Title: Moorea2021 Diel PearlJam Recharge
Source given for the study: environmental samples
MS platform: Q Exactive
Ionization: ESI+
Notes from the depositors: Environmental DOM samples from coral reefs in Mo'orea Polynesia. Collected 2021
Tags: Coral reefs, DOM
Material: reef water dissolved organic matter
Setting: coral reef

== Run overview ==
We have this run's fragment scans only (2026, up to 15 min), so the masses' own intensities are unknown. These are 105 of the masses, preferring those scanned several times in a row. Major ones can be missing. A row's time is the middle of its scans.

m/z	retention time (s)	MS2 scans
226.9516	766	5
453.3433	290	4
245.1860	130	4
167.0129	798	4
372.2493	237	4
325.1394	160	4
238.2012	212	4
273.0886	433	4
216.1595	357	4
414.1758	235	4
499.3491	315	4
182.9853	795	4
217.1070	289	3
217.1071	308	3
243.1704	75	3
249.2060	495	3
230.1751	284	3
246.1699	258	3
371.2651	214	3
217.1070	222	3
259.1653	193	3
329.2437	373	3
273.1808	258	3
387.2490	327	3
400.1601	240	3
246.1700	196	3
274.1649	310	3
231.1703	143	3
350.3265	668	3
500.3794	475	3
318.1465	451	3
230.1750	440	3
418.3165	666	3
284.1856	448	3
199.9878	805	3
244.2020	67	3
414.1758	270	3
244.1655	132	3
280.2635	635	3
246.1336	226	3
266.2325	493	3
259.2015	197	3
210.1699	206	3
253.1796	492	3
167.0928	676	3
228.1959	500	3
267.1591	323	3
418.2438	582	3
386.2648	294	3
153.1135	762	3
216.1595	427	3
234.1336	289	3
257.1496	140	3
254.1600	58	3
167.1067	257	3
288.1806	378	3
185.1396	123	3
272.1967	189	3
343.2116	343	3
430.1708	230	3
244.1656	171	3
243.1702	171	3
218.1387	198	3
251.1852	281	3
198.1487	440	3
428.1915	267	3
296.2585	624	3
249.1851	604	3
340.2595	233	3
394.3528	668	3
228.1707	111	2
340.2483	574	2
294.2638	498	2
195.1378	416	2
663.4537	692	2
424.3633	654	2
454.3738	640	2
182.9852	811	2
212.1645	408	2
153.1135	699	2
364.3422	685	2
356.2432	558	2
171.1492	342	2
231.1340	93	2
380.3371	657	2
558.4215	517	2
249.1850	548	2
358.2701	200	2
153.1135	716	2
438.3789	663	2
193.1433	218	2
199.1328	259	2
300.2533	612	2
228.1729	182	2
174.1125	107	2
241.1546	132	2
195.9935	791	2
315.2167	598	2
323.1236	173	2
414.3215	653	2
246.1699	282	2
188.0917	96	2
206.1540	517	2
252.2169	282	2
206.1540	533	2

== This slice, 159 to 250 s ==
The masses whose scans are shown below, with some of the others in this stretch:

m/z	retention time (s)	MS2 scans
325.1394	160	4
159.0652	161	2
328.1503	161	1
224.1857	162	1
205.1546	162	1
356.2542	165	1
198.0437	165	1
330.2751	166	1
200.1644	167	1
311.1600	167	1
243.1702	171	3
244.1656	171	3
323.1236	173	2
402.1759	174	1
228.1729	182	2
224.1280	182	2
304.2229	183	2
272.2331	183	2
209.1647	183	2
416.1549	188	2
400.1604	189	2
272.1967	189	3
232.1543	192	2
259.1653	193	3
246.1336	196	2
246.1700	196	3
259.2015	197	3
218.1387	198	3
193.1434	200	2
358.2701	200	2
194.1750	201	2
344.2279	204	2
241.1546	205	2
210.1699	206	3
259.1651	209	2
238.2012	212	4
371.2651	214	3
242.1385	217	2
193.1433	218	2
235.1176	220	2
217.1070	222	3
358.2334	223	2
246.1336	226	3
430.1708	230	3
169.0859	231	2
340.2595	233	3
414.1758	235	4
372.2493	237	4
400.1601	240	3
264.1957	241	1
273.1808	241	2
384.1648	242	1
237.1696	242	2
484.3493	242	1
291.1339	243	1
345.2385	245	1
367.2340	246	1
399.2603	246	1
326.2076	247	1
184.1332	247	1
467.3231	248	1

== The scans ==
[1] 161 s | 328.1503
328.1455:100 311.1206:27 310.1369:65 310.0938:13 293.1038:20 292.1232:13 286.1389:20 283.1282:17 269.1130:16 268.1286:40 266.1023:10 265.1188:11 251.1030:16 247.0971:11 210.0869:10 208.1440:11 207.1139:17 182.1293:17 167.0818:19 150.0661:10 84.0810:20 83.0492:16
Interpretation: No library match. Formula: undetermined. Losses from the precursor: C2H2O to 286.1389, CH3NO to 283.1282, C2H4O2 to 268.1286. Fragments with one fitting formula: 167.0818 C8H11N2O2+, 84.0810 C5H10N+, 83.0492 C5H7O+. Often a marker: 84.0810 (lysine or pipecolate immonium); isomers are possible.

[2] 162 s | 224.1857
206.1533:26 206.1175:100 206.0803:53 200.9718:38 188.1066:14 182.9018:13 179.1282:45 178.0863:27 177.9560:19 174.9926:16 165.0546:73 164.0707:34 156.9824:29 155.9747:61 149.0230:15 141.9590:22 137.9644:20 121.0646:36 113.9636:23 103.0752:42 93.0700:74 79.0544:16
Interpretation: Best ion formula, uncertain: C10H26NO4+. The call may need more than this one scan.

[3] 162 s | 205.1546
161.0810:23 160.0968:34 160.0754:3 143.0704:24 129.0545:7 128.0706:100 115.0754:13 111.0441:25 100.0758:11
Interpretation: Likely formula C9H17NO3 ([M+NH4]+, ion C9H21N2O3+). Estimated probability 0.74.
Peaks: m/z 100.0758 C5H10NO+; m/z 111.0441 C6H7O2+; m/z 115.0754 C6H11O2+ loss of C3H10N2O; m/z 128.0706 C6H10NO2+; m/z 160.0968 C7H14NO3+ loss of C2H7N
Candidates for C9H17NO3 [M+NH4]+, with the chance of each: 7-(dimethylamino)-7-oxoheptanoic acid, CN(C)C(=O)CCCCCC(=O)O 17%; something else 83%

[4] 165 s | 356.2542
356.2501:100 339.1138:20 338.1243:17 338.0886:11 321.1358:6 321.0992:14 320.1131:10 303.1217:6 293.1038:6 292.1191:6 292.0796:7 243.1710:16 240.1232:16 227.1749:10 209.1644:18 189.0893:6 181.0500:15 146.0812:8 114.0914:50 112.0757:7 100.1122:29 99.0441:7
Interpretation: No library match. Formula: undetermined. Fragments with one fitting formula: 146.0812 C6H12NO3+, 114.0914 C6H12NO+, 112.0757 C6H10NO+, 100.1122 C6H14N+, 99.0441 C5H7O2+.

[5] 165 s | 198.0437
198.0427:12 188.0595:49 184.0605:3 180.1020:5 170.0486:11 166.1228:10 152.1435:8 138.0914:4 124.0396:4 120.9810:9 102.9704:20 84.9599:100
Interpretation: Reads as calcium adduct ion (CaC7H12NO3+). Estimated probability 0.63.

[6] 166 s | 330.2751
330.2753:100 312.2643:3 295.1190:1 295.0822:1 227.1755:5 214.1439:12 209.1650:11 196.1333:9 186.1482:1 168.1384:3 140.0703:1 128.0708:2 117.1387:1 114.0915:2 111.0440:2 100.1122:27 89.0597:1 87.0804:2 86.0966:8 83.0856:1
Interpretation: Likely formula C17H35N3O3 ([M+H]+, ion C17H36N3O3+). Estimated probability 0.87.
Peaks: m/z 86.0966 C5H12N+; m/z 87.0804 C5H11O+; m/z 100.1122 C6H14N+; m/z 111.0440 C6H7O2+; m/z 114.0915 C6H12NO+; m/z 117.1387 C6H17N2+; m/z 128.0708 C6H10NO2+; m/z 140.0703 C7H10NO2+; m/z 168.1384 C10H18NO+; m/z 186.1482 C10H20NO2+; m/z 214.1439 C11H20NO3+; m/z 227.1755 C12H23N2O2+; m/z 312.2643 C17H34N3O2+ loss of H2O; m/z 330.2753 precursor

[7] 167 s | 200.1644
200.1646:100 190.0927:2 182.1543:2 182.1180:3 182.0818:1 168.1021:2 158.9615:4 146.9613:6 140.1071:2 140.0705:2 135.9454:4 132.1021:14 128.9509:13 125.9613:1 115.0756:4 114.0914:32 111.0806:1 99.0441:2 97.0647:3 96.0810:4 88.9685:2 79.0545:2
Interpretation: Likely formula C11H21NO2 ([M+H]+, ion C11H22NO2+). Estimated probability 0.90.
Peaks: m/z 79.0545 C6H7+; m/z 96.0810 C6H10N+; m/z 97.0647 C6H9O+; m/z 99.0441 C5H7O2+; m/z 114.0914 C6H12NO+ loss of C5H10O; m/z 115.0756 C6H11O2+ loss of C5H11N; m/z 132.1021 C6H14NO2+ loss of C5H8; m/z 140.1071 C8H14NO+ loss of C3H8O; m/z 182.1543 C11H20NO+ loss of H2O; m/z 200.1646 precursor

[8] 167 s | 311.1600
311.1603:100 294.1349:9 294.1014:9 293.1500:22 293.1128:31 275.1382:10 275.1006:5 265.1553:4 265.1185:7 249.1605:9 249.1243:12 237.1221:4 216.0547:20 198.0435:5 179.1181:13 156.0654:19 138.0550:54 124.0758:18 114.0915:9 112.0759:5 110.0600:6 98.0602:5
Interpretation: Likely formula C15H22N2O5 ([M+H]+, ion C15H23N2O5+). Estimated probability 0.71.
Peaks: m/z 98.0602 C5H8NO+; m/z 110.0600 C6H8NO+; m/z 112.0759 C6H10NO+; m/z 114.0915 C6H12NO+; m/z 124.0758 C7H10NO+; m/z 138.0550 C7H8NO2+; m/z 156.0654 C7H10NO3+; m/z 179.1181 C10H15N2O+; m/z 249.1243 C13H17N2O3+ loss of C2H6O2; m/z 249.1605 C14H21N2O2+ loss of CH2O3; m/z 265.1185 C13H17N2O4+ loss of C2H6O; m/z 265.1553 C14H21N2O3+ loss of CH2O2; m/z 275.1382 C15H19N2O3+ loss of 2 H2O; m/z 293.1500 C15H21N2O4+ loss of H2O; m/z 311.1603 precursor

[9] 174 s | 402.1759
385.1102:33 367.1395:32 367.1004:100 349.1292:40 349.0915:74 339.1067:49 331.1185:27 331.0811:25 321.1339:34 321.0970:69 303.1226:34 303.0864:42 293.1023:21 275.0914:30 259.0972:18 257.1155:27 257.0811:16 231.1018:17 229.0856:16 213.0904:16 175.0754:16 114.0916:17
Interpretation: Likely formula C18H24O9 ([M+NH4]+, ion C18H28NO9+). Estimated probability 0.96.
Peaks: m/z 175.0754 C11H11O2+; m/z 213.0904 C14H13O2+; m/z 257.0811 C15H13O4+; m/z 259.0972 C15H15O4+; m/z 275.0914 C15H15O5+; m/z 293.1023 C15H17O6+; m/z 303.0864 C16H15O6+; m/z 303.1226 C17H19O5+; m/z 321.0970 C16H17O7+; m/z 321.1339 C17H21O6+; m/z 331.1185 C18H19O6+; m/z 339.1067 C16H19O8+; m/z 349.1292 C18H21O7+ loss of 2 H2O + NH3; m/z 367.1395 C18H23O8+ loss of H2O + NH3

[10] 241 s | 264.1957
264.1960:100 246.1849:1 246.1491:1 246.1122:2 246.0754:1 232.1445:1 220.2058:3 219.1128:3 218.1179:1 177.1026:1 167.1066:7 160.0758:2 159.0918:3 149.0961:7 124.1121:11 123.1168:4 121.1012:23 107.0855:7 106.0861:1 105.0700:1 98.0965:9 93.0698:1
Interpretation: Ion formula C16H26NO2+; adduct and structure open. Estimated probability 1.00.
Peaks: m/z 93.0698 C7H9+; m/z 98.0965 C6H12N+; m/z 105.0700 C8H9+; m/z 106.0861 C4H12NO2+; m/z 107.0855 C8H11+; m/z 121.1012 C9H13+; m/z 123.1168 C9H15+; m/z 124.1121 C8H14N+; m/z 149.0961 C10H13O+; m/z 167.1066 C10H15O2+ loss of C6H11N; m/z 220.2058 C15H26N+ loss of CO2; m/z 246.1849 C16H24NO+ loss of H2O; m/z 264.1960 precursor

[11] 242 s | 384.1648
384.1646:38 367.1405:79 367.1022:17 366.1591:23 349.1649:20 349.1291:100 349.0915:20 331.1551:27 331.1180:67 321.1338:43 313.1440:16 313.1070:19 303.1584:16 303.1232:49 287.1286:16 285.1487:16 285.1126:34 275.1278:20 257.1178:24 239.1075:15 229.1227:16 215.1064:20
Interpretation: Likely formula C18H22O8 ([M+NH4]+, ion C18H26NO8+). Estimated probability 0.97.
Peaks: m/z 215.1064 C14H15O2+; m/z 229.1227 C15H17O2+; m/z 239.1075 C16H15O2+; m/z 257.1178 C16H17O3+; m/z 275.1278 C16H19O4+; m/z 285.1126 C17H17O4+; m/z 287.1286 C17H19O4+; m/z 303.1232 C17H19O5+; m/z 313.1070 C18H17O5+; m/z 321.1338 C17H21O6+ loss of CH5NO2; m/z 331.1180 C18H19O6+ loss of 2 H2O + NH3; m/z 349.1291 C18H21O7+ loss of H2O + NH3; m/z 384.1646 precursor

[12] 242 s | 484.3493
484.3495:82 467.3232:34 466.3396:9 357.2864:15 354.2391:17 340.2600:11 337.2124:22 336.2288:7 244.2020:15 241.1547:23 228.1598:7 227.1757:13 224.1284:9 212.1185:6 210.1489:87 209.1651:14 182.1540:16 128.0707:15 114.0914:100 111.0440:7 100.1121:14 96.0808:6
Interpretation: Likely formula C24H45N5O5 ([M+H]+, ion C24H46N5O5+). Estimated probability 0.98.
Peaks: m/z 96.0808 C6H10N+; m/z 100.1121 C6H14N+; m/z 111.0440 C6H7O2+; m/z 114.0914 C6H12NO+; m/z 128.0707 C6H10NO2+; m/z 182.1540 C11H20NO+; m/z 209.1651 C12H21N2O+; m/z 210.1489 C12H20NO2+; m/z 212.1185 C13H14N3+; m/z 224.1284 C12H18NO3+; m/z 227.1757 C12H23N2O2+; m/z 228.1598 C12H22NO3+; m/z 241.1547 C12H21N2O3+; m/z 244.2020 C12H26N3O2+; m/z 336.2288 C18H30N3O3+; m/z 337.2124 C18H29N2O4+; m/z 340.2600 C18H34N3O3+; m/z 354.2391 C18H32N3O4+; m/z 357.2864 C18H37N4O3+; m/z 466.3396 C24H44N5O4+ loss of H2O; m/z 467.3232 C24H43N4O5+ loss of NH3; m/z 484.3495 precursor

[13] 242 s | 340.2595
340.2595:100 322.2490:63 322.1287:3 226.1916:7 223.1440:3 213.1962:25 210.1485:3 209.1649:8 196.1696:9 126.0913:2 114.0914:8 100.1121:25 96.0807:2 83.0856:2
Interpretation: Likely formula C18H33N3O3 ([M+H]+, ion C18H34N3O3+). Estimated probability 0.92.
Peaks: m/z 100.1121 C6H14N+; m/z 114.0914 C6H12NO+; m/z 196.1696 C12H22NO+; m/z 209.1649 C12H21N2O+; m/z 210.1485 C12H20NO2+; m/z 213.1962 C12H25N2O+; m/z 223.1440 C12H19N2O2+; m/z 226.1916 C12H24N3O+; m/z 322.2490 C18H32N3O2+ loss of H2O; m/z 340.2595 precursor
Candidates for C18H33N3O3 [M+H]+, with the chance of each: O=C1CCCCCNC(=O)CCCCC(=O)NCCCCCCN1 (in silico) 17%; O=C1CCCCCNC(=O)CCCCCNC(=O)CCCCCN1 12%; something else 71%

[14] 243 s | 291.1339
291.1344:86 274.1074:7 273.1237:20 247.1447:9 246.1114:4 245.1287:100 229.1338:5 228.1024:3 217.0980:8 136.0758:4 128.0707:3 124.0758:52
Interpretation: Ion formula C15H19N2O4+; adduct and structure open. Estimated probability 1.00.
Peaks: m/z 124.0758 C7H10NO+; m/z 217.0980 C12H13N2O2+ loss of C3H6O2; m/z 229.1338 C14H17N2O+ loss of CH2O3; m/z 245.1287 C14H17N2O2+ loss of CH2O2; m/z 247.1447 C14H19N2O2+ loss of CO2; m/z 273.1237 C15H17N2O3+ loss of H2O; m/z 274.1074 C15H16NO4+ loss of NH3; m/z 291.1344 precursor

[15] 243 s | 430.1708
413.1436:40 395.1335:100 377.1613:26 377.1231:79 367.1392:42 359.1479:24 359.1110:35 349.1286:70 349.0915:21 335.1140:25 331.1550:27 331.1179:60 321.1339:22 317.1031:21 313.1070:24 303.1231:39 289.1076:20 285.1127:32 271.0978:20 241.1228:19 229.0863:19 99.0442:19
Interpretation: Likely formula C19H24O10 ([M+NH4]+, ion C19H28NO10+). Estimated probability 0.96.
Peaks: m/z 99.0442 C5H7O2+; m/z 229.0863 C14H13O3+; m/z 241.1228 C16H17O2+; m/z 285.1127 C17H17O4+; m/z 289.1076 C16H17O5+; m/z 303.1231 C17H19O5+; m/z 313.1070 C18H17O5+; m/z 317.1031 C17H17O6+; m/z 321.1339 C17H21O6+; m/z 331.1179 C18H19O6+; m/z 349.0915 C17H17O8+; m/z 349.1286 C18H21O7+; m/z 367.1392 C18H23O8+ loss of CH5NO2; m/z 377.1231 C19H21O8+ loss of 2 H2O + NH3; m/z 395.1335 C19H23O9+ loss of H2O + NH3; m/z 413.1436 C19H25O10+ loss of NH3

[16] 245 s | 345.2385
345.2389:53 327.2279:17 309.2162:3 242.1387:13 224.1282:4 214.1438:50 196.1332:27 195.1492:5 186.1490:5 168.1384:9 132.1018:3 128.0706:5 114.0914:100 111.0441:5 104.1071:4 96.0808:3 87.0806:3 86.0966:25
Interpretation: Likely formula C17H32N2O5 ([M+H]+, ion C17H33N2O5+). Estimated probability 0.98. Likely class: Fatty Acyls.
Peaks: m/z 86.0966 C5H12N+; m/z 111.0441 C6H7O2+; m/z 114.0914 C6H12NO+; m/z 128.0706 C6H10NO2+; m/z 168.1384 C10H18NO+; m/z 186.1490 C10H20NO2+; m/z 195.1492 C11H19N2O+; m/z 196.1332 C11H18NO2+; m/z 214.1438 C11H20NO3+; m/z 242.1387 C12H20NO4+; m/z 327.2279 C17H31N2O4+ loss of H2O; m/z 345.2389 precursor

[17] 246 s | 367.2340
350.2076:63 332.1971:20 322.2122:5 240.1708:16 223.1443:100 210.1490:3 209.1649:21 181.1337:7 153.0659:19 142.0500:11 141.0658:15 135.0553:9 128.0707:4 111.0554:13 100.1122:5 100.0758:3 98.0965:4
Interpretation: Likely formula C18H30N4O4 ([M+H]+, ion C18H31N4O4+). Estimated probability 0.72.
Peaks: m/z 100.1122 C6H14N+; m/z 111.0554 C5H7N2O+; m/z 128.0707 C6H10NO2+; m/z 135.0553 C7H7N2O+; m/z 141.0658 C6H9N2O2+; m/z 142.0500 C6H8NO3+; m/z 153.0659 C7H9N2O2+; m/z 181.1337 C10H17N2O+; m/z 209.1649 C12H21N2O+; m/z 223.1443 C12H19N2O2+; m/z 240.1708 C12H22N3O2+; m/z 322.2122 C17H28N3O3+ loss of CH3NO; m/z 332.1971 C18H26N3O3+ loss of H2O + NH3; m/z 350.2076 C18H28N3O4+ loss of NH3

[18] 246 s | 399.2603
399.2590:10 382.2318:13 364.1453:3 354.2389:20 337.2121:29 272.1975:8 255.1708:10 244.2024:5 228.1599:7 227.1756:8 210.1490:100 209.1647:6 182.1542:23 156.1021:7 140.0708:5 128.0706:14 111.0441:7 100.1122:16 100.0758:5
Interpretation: Likely formula C19H34N4O5 ([M+H]+, ion C19H35N4O5+). Estimated probability 0.88. Likely class: Carboxylic acids and derivatives.
Peaks: m/z 100.0758 C5H10NO+; m/z 100.1122 C6H14N+; m/z 111.0441 C6H7O2+; m/z 128.0706 C6H10NO2+; m/z 140.0708 C7H10NO2+; m/z 156.1021 C8H14NO2+; m/z 182.1542 C11H20NO+; m/z 209.1647 C12H21N2O+; m/z 210.1490 C12H20NO2+; m/z 227.1756 C12H23N2O2+; m/z 228.1599 C12H22NO3+; m/z 244.2024 C12H26N3O2+; m/z 255.1708 C13H23N2O3+; m/z 272.1975 C13H26N3O3+; m/z 337.2121 C18H29N2O4+ loss of CH6N2O; m/z 354.2389 C18H32N3O4+ loss of CH3NO; m/z 399.2590 precursor

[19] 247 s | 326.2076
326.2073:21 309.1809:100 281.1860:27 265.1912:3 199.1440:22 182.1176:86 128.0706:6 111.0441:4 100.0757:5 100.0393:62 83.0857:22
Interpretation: Ion formula C16H28N3O4+; adduct and structure open. Estimated probability 0.98.
Peaks: m/z 83.0857 C6H11+; m/z 100.0393 C4H6NO2+; m/z 100.0757 C5H10NO+; m/z 111.0441 C6H7O2+; m/z 128.0706 C6H10NO2+; m/z 182.1176 C10H16NO2+; m/z 199.1440 C10H19N2O2+; m/z 281.1860 C15H25N2O3+ loss of CH3NO; m/z 309.1809 C16H25N2O4+ loss of NH3; m/z 326.2073 precursor

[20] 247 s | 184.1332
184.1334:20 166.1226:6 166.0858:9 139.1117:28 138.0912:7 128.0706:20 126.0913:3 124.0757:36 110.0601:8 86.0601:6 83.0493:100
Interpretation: Ion formula C10H18NO2+; adduct and structure open. Estimated probability 1.00.
Peaks: m/z 83.0493 C5H7O+; m/z 86.0601 C4H8NO+ loss of C6H10O; m/z 110.0601 C6H8NO+ loss of C4H10O; m/z 124.0757 C7H10NO+ loss of C3H8O; m/z 128.0706 C6H10NO2+ loss of C4H8; m/z 138.0912 C8H12NO+ loss of C2H6O; m/z 139.1117 C9H15O+ loss of CH3NO; m/z 166.1226 C10H16NO+ loss of H2O; m/z 184.1334 precursor

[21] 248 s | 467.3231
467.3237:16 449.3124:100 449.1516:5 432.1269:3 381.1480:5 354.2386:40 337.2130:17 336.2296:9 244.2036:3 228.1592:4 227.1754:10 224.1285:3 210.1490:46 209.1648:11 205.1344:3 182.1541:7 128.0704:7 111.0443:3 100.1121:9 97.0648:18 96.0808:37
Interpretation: Likely formula C24H42N4O5 ([M+H]+, ion C24H43N4O5+). Estimated probability 0.88. Likely class: Lactams.
Peaks: m/z 96.0808 C6H10N+; m/z 97.0648 C6H9O+; m/z 100.1121 C6H14N+; m/z 128.0704 C6H10NO2+; m/z 182.1541 C11H20NO+; m/z 209.1648 C12H21N2O+; m/z 210.1490 C12H20NO2+; m/z 227.1754 C12H23N2O2+; m/z 228.1592 C12H22NO3+; m/z 337.2130 C18H29N2O4+; m/z 354.2386 C18H32N3O4+; m/z 449.3124 C24H41N4O4+ loss of H2O; m/z 467.3237 precursor

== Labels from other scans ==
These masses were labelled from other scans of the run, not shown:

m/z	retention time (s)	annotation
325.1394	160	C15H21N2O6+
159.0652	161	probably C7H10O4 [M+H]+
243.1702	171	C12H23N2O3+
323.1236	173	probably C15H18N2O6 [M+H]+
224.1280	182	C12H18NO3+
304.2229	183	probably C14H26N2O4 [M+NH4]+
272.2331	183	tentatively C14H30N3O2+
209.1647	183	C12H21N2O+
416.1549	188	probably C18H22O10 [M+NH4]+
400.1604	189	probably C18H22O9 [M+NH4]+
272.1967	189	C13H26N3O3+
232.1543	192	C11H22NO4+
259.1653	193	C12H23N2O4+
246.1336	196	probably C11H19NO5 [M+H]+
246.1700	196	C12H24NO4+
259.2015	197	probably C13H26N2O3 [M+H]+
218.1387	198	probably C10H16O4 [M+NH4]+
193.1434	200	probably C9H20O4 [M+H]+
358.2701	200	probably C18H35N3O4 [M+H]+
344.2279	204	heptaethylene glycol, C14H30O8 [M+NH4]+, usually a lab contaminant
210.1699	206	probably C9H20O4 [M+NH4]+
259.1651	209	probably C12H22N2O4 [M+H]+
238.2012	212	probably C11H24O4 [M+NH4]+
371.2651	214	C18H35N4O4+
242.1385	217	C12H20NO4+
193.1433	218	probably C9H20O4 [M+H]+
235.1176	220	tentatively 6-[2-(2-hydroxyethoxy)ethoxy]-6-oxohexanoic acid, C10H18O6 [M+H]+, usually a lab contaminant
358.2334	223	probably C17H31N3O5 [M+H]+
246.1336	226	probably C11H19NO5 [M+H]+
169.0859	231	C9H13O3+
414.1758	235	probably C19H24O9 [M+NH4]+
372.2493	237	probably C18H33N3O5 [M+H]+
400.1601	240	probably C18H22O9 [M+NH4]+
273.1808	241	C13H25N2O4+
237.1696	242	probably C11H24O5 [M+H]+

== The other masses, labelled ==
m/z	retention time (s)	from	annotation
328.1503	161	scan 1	unassigned
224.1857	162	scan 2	tentatively C10H26NO4+
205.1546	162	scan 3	probably C9H17NO3 [M+NH4]+
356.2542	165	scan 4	unassigned
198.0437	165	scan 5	probably a calcium adduct ion
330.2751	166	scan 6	probably C17H35N3O3 [M+H]+
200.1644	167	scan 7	probably C11H21NO2 [M+H]+
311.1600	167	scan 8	probably C15H22N2O5 [M+H]+
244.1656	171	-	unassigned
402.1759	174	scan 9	probably C18H24O9 [M+NH4]+
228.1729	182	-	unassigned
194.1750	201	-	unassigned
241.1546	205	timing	probably [M+H-H2O]+ of the molecule that gives 259.1651 (C12H22N2O4)
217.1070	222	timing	probably [M+H-H2O]+ of the molecule that gives 235.1176 (C10H18O6), usually a lab contaminant
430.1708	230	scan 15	probably C19H24O10 [M+NH4]+
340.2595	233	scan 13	probably C18H33N3O3 [M+H]+
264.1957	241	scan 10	C16H26NO2+
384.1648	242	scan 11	probably C18H22O8 [M+NH4]+
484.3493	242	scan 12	probably C24H45N5O5 [M+H]+
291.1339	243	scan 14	C15H19N2O4+
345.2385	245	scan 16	probably C17H32N2O5 [M+H]+
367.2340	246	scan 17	probably C18H30N4O4 [M+H]+
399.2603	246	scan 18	probably C19H34N4O5 [M+H]+
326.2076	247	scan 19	C16H28N3O4+
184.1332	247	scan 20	C10H18NO2+
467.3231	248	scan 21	probably C24H42N4O5 [M+H]+

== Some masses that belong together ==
- At 209 s, 2 masses probably come from one molecule, C12H22N2O4: 259.1651 [M+H]+ and 241.1546 [M+H-H2O]+.
- At 220 s, 2 masses probably come from one molecule, tentatively 6-[2-(2-hydroxyethoxy)ethoxy]-6-oxohexanoic acid (C10H18O6), usually a lab contaminant: 235.1176 [M+H]+ and 217.1070 [M+H-H2O]+.